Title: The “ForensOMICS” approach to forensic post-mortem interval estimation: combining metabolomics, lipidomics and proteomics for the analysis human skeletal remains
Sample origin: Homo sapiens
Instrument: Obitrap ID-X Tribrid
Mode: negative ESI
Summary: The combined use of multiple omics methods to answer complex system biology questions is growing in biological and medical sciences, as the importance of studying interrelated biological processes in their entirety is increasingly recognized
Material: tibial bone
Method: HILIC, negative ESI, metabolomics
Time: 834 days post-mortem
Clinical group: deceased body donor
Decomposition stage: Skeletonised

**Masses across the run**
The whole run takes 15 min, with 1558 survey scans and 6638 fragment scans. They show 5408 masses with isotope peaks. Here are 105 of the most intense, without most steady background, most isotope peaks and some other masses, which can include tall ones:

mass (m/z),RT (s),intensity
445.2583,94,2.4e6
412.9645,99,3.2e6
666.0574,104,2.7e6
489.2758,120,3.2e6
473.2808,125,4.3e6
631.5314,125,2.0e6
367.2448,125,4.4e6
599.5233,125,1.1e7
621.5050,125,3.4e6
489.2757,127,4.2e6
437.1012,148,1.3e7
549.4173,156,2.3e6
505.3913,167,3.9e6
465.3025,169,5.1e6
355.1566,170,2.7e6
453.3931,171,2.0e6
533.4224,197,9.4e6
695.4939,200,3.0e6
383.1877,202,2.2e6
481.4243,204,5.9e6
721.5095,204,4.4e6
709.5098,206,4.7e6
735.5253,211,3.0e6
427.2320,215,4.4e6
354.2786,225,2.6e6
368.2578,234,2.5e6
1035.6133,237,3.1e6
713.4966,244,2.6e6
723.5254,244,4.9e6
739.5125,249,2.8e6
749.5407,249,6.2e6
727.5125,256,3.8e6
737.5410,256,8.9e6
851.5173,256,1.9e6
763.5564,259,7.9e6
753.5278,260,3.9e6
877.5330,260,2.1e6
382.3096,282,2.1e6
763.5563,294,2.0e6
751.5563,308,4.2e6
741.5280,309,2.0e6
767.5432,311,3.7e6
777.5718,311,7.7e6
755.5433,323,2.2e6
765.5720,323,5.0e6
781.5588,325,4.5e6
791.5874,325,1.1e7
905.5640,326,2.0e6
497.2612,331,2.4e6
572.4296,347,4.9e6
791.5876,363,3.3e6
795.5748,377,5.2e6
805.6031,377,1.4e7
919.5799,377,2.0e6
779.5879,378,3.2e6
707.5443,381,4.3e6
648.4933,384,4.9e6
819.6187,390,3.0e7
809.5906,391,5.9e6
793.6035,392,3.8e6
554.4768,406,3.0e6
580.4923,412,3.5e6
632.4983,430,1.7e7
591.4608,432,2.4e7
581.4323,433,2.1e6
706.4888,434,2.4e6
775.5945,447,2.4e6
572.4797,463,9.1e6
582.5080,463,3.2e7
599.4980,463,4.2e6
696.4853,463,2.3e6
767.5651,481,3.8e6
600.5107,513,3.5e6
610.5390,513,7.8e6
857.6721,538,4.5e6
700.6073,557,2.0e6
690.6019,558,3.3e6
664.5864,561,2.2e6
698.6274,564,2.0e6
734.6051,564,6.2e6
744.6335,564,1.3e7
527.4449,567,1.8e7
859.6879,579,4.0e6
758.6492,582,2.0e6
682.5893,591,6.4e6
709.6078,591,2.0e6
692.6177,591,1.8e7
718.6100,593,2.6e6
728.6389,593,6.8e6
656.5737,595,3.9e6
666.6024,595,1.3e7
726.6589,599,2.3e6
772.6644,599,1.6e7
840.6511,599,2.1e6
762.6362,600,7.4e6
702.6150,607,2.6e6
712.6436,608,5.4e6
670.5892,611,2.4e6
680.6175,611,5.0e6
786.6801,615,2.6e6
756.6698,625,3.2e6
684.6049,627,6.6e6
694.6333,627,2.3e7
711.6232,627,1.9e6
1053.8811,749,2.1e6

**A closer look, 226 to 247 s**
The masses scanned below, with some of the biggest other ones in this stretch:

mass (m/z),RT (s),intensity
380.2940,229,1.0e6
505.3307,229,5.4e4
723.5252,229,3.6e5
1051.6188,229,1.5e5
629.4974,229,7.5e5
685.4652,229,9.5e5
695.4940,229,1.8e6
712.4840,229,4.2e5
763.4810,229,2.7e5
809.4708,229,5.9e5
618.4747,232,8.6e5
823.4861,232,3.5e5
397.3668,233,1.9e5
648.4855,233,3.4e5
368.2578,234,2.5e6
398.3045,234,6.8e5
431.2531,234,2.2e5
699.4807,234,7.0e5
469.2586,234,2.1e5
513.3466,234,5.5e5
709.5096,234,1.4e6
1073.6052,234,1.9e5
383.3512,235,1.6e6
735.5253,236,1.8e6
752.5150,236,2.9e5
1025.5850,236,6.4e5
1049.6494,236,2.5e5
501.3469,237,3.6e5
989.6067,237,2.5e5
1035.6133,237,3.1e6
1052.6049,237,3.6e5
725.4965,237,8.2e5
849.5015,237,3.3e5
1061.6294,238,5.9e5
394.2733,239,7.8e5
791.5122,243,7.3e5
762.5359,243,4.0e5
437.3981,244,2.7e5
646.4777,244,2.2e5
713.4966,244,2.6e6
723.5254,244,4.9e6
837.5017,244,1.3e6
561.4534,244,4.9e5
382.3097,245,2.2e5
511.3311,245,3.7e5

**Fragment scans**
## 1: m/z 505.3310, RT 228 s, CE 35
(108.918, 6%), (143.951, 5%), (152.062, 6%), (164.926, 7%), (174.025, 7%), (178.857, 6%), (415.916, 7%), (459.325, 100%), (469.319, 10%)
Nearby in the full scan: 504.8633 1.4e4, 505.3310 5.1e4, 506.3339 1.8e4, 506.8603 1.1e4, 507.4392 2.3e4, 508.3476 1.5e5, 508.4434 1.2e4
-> Ion formula probably C33H45O4-. A better scan would help confirm this.
Assigned peaks:
459.325: C32H43O2- (loss of CH2O2)

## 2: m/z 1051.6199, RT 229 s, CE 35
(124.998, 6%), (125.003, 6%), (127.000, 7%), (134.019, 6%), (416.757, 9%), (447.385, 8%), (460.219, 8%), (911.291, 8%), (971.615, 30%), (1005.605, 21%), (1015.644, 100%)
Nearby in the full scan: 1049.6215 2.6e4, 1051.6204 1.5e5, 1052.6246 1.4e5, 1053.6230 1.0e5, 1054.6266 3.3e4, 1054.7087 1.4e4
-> Neutral losses: HCl to 1015.644, CH2O2 to 1005.605.

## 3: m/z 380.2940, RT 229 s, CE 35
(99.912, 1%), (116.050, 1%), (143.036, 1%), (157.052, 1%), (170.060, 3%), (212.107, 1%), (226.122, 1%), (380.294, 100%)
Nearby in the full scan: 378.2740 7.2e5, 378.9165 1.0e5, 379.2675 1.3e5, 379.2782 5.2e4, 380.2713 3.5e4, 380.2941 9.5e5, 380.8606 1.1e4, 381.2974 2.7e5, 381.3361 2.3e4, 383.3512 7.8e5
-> Candidate ion formulas, none certain: C26H38NO- 0.83. If right, neutral C26H39NO, [M-H]-. Under C26H38NO-: fragment formulas: 226.122 C15H16NO-, 212.107 C14H14NO-, 170.060 C11H8NO-, 116.050 C8H6N-.

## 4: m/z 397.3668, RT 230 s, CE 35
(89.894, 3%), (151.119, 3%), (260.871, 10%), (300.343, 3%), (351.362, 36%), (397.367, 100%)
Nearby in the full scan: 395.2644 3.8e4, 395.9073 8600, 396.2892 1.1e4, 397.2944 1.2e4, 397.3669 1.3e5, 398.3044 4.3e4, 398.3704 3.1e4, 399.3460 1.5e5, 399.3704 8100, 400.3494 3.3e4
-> Ion formula probably C25H49O3-. Likely class: Fatty Acyls.
Assigned peaks:
397.367: precursor
351.362: C24H47O- (loss of CH2O2)

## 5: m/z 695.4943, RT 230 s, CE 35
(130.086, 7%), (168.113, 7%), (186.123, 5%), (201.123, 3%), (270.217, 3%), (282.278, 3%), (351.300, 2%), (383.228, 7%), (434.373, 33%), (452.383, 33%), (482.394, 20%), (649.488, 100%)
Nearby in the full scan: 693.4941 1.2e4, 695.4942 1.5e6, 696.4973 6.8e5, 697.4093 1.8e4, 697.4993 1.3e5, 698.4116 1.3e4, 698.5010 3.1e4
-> Ion formula probably C37H67N4O8-.
Assigned peaks:
649.488: C36H65N4O6- (loss of CH2O2)
452.383: C26H50N3O3-
434.373: C26H48N3O2-
383.228: C18H31N4O5-
186.123: C8H16N3O2-
168.113: C8H14N3O-
130.086: C6H12NO2-

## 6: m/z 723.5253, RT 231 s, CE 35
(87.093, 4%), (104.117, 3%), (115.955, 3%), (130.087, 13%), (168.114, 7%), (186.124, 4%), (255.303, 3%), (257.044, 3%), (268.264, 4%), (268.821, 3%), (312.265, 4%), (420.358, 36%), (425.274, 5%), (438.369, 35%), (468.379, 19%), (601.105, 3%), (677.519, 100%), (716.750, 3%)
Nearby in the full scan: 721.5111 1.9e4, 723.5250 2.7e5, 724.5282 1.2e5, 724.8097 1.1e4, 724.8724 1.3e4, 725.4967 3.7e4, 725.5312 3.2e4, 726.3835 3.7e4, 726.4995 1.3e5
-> Neutral losses: CH2O2 to 677.519. Candidate ion formulas, none certain: C39H71N4O8- 0.17.

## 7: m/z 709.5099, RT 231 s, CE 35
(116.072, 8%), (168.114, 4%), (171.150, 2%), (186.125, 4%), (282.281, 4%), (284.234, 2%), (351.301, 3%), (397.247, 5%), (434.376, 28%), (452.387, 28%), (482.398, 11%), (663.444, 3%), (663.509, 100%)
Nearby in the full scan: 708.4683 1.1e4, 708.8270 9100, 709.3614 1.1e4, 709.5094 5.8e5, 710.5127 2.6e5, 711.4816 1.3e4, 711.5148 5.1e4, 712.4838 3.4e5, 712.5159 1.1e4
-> Candidate ion formulas, none certain: C38H69N4O8- 0.14.

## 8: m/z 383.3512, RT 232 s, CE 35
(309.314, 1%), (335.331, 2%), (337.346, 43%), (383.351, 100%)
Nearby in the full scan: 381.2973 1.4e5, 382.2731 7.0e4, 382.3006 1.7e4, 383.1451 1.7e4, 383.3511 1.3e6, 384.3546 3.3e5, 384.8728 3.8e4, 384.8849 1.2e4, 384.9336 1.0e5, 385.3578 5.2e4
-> Ion formula C24H47O3-; adduct and structure open. Likely class: Fatty Acyls.
Assigned peaks:
383.351: precursor
337.346: C23H45O- (loss of CH2O2)
335.331: C23H43O- (loss of CH4O2)

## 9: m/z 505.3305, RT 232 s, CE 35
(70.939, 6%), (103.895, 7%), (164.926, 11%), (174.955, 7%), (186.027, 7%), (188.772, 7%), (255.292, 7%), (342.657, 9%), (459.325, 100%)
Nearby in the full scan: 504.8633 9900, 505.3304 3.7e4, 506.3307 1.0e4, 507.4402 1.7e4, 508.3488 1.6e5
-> Ion formula probably C33H45O4-. A better scan would help confirm this.
Assigned peaks:
459.325: C32H43O2- (loss of CH2O2)

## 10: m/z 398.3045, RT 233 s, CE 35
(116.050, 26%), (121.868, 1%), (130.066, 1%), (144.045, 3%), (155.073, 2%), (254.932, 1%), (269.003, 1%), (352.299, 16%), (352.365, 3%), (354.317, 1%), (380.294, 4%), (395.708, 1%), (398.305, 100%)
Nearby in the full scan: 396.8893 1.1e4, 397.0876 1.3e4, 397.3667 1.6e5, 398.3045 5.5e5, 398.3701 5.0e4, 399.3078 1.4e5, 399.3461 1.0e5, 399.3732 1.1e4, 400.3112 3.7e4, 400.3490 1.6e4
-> Ion formula probably C26H40NO2-.
Assigned peaks:
398.305: precursor
380.294: C26H38NO- (loss of H2O)
354.317: C25H40N- (loss of CO2)
352.299: C25H38N- (loss of CH2O2)
144.045: C9H6NO-
116.050: C8H6N-

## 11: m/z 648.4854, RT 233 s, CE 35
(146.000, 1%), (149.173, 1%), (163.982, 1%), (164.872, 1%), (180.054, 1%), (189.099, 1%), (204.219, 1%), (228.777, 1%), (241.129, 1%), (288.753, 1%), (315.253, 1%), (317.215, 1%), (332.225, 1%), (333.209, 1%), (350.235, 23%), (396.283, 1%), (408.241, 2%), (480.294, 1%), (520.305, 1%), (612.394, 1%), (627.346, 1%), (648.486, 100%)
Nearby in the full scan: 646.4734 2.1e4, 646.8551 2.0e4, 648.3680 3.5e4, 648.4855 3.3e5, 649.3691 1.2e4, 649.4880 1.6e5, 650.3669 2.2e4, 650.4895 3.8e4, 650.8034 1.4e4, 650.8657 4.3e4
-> Ion formula probably C36H65F3NO5-. This ion alone may not settle the call.
Assigned peaks:
648.486: precursor
480.294: C24H41F3NO5- (loss of C12H24)
315.253: C18H35O4-

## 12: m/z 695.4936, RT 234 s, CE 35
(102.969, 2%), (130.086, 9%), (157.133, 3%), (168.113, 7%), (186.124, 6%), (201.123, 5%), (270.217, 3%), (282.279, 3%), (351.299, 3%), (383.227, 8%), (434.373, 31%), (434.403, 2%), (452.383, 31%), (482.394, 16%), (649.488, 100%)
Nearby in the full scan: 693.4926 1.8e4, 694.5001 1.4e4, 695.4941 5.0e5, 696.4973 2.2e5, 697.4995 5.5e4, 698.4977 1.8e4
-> Ion formula probably C37H67N4O8-.
Assigned peaks:
649.488: C36H65N4O6- (loss of CH2O2)
452.383: C26H50N3O3-
434.373: C26H48N3O2-
383.227: C18H31N4O5-
201.123: C9H17N2O3-
186.124: C8H16N3O2-
168.113: C8H14N3O-
130.086: C6H12NO2-

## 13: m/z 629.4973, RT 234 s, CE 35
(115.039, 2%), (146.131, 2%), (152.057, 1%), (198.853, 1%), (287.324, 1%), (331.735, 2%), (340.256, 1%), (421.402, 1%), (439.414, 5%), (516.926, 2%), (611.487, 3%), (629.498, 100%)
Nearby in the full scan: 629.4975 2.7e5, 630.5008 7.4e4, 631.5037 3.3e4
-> Neutral losses: H2O to 611.487.

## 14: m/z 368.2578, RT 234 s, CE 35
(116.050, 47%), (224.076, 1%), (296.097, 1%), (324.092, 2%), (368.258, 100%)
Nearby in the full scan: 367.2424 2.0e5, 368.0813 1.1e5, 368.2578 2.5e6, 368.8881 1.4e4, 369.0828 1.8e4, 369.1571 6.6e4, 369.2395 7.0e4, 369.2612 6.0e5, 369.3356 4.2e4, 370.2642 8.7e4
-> Ion formula probably C24H34NO2-.
Assigned peaks:
368.258: precursor
116.050: C8H6N-

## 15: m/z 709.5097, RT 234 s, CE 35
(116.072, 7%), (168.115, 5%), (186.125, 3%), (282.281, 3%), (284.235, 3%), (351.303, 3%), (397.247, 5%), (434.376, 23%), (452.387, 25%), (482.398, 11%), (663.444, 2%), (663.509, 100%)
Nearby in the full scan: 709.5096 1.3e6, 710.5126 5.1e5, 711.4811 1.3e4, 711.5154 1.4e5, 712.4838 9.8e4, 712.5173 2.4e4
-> Candidate ion formulas, none certain: C38H69N4O8- 0.11.

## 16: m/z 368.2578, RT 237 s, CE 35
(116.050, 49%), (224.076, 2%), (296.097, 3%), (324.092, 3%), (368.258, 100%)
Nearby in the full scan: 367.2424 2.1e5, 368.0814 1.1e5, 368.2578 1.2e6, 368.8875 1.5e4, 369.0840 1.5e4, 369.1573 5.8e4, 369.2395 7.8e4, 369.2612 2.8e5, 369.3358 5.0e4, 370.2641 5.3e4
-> Ion formula probably C24H34NO2-.
Assigned peaks:
368.258: precursor
116.050: C8H6N-

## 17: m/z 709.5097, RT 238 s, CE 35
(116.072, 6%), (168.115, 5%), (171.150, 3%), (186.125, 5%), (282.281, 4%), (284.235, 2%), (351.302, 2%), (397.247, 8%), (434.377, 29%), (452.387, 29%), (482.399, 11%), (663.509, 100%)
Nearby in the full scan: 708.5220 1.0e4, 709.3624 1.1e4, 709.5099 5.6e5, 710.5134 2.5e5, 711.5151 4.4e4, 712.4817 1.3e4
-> Candidate ion formulas, none certain: C38H69N4O8- 0.09.

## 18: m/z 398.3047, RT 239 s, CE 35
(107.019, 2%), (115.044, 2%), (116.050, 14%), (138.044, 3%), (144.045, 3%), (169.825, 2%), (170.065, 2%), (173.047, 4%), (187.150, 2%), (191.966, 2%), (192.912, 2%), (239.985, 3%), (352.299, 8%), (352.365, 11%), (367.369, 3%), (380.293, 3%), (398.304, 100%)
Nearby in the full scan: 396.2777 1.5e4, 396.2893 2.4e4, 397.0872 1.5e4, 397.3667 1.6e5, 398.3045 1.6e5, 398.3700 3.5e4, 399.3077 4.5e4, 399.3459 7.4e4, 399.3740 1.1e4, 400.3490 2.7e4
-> Neutral losses: H2O to 380.293, CH2O2 to 352.299.

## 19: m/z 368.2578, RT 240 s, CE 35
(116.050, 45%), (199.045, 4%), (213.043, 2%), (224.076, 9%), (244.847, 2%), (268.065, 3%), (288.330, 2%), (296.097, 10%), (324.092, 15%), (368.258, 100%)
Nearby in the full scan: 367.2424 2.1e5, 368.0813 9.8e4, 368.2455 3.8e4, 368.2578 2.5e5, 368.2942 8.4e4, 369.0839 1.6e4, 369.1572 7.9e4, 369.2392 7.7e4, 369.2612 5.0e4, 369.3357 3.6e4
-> Ion formula probably C24H34NO2-.
Assigned peaks:
368.258: precursor
116.050: C8H6N-

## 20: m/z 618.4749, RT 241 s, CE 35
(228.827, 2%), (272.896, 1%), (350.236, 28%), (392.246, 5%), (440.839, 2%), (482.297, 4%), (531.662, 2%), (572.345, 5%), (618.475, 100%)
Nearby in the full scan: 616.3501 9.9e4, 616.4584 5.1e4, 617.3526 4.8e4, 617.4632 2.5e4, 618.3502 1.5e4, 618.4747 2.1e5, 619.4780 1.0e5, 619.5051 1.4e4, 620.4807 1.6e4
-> Ion formula probably C34H68NO6S-. Likely class: Fatty Acyls. A better scan would help confirm this.
Assigned peaks:
618.475: precursor
392.246: C19H38NO5S-
350.236: C17H36NO4S-

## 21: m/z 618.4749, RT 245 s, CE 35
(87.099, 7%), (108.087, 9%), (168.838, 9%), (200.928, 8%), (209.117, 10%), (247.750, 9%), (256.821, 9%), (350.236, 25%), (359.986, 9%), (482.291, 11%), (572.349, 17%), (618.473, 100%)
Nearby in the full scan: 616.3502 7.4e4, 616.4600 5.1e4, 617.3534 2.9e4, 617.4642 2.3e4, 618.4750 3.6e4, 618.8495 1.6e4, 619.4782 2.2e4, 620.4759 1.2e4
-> Ion formula probably C34H68NO6S-. A better scan would help confirm this.

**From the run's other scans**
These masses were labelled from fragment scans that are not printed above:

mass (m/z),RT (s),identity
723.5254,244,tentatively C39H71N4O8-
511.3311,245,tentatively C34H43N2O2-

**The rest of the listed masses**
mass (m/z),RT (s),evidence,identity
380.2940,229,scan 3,unassigned
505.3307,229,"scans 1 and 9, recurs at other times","tentatively C33H45O4- (perhaps background, or a peak's tail)"
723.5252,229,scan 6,unassigned
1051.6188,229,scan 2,unassigned
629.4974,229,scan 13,unassigned
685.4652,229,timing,probably [M+Cl]- of the molecule that gives 695.4940 (tentatively C36H66N4O6)
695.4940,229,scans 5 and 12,"tentatively C37H67N4O8-, which with 685.4652, 712.4840 and 763.4810 fits [M+HCOO]- of C36H66N4O6"
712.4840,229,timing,probably [M+NO3]- of the molecule that gives 695.4940 (tentatively C36H66N4O6)
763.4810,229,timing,probably [M+HCOO+HCOONa]- of the molecule that gives 695.4940 (tentatively C36H66N4O6)
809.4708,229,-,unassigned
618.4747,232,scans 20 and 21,tentatively C34H68NO6S-
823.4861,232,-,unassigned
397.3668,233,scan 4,tentatively C25H49O3-
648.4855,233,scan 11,tentatively C36H65F3NO5-
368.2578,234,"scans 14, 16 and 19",tentatively C24H34NO2-
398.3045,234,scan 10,tentatively C26H40NO2-
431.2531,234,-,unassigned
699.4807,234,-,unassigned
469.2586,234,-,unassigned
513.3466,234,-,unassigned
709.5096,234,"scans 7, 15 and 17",unassigned
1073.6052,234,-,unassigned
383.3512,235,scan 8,C24H47O3-
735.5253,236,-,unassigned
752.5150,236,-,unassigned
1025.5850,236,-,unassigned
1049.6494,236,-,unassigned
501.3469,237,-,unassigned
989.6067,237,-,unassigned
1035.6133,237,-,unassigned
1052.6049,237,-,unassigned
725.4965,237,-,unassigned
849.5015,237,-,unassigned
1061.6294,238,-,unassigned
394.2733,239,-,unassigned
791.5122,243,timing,probably [M+HCOO+HCOONa]- of the molecule that gives 723.5254 (tentatively C38H70N4O6)
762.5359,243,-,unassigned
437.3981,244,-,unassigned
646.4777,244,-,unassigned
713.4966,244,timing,probably [M+Cl]- of the molecule that gives 723.5254 (tentatively C38H70N4O6)
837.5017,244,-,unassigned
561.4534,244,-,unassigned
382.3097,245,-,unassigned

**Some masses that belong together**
- At 229 s, 4 masses probably come from one molecule, C36H66N4O6: 695.4940 [M+HCOO]-, 685.4652 [M+Cl]-, 712.4840 [M+NO3]- and 763.4810 [M+HCOO+HCOONa]-.
- At 244 s, 3 masses probably come from one molecule, C38H70N4O6: 723.5254 [M+HCOO]-, 713.4966 [M+Cl]- and 791.5122 [M+HCOO+HCOONa]-.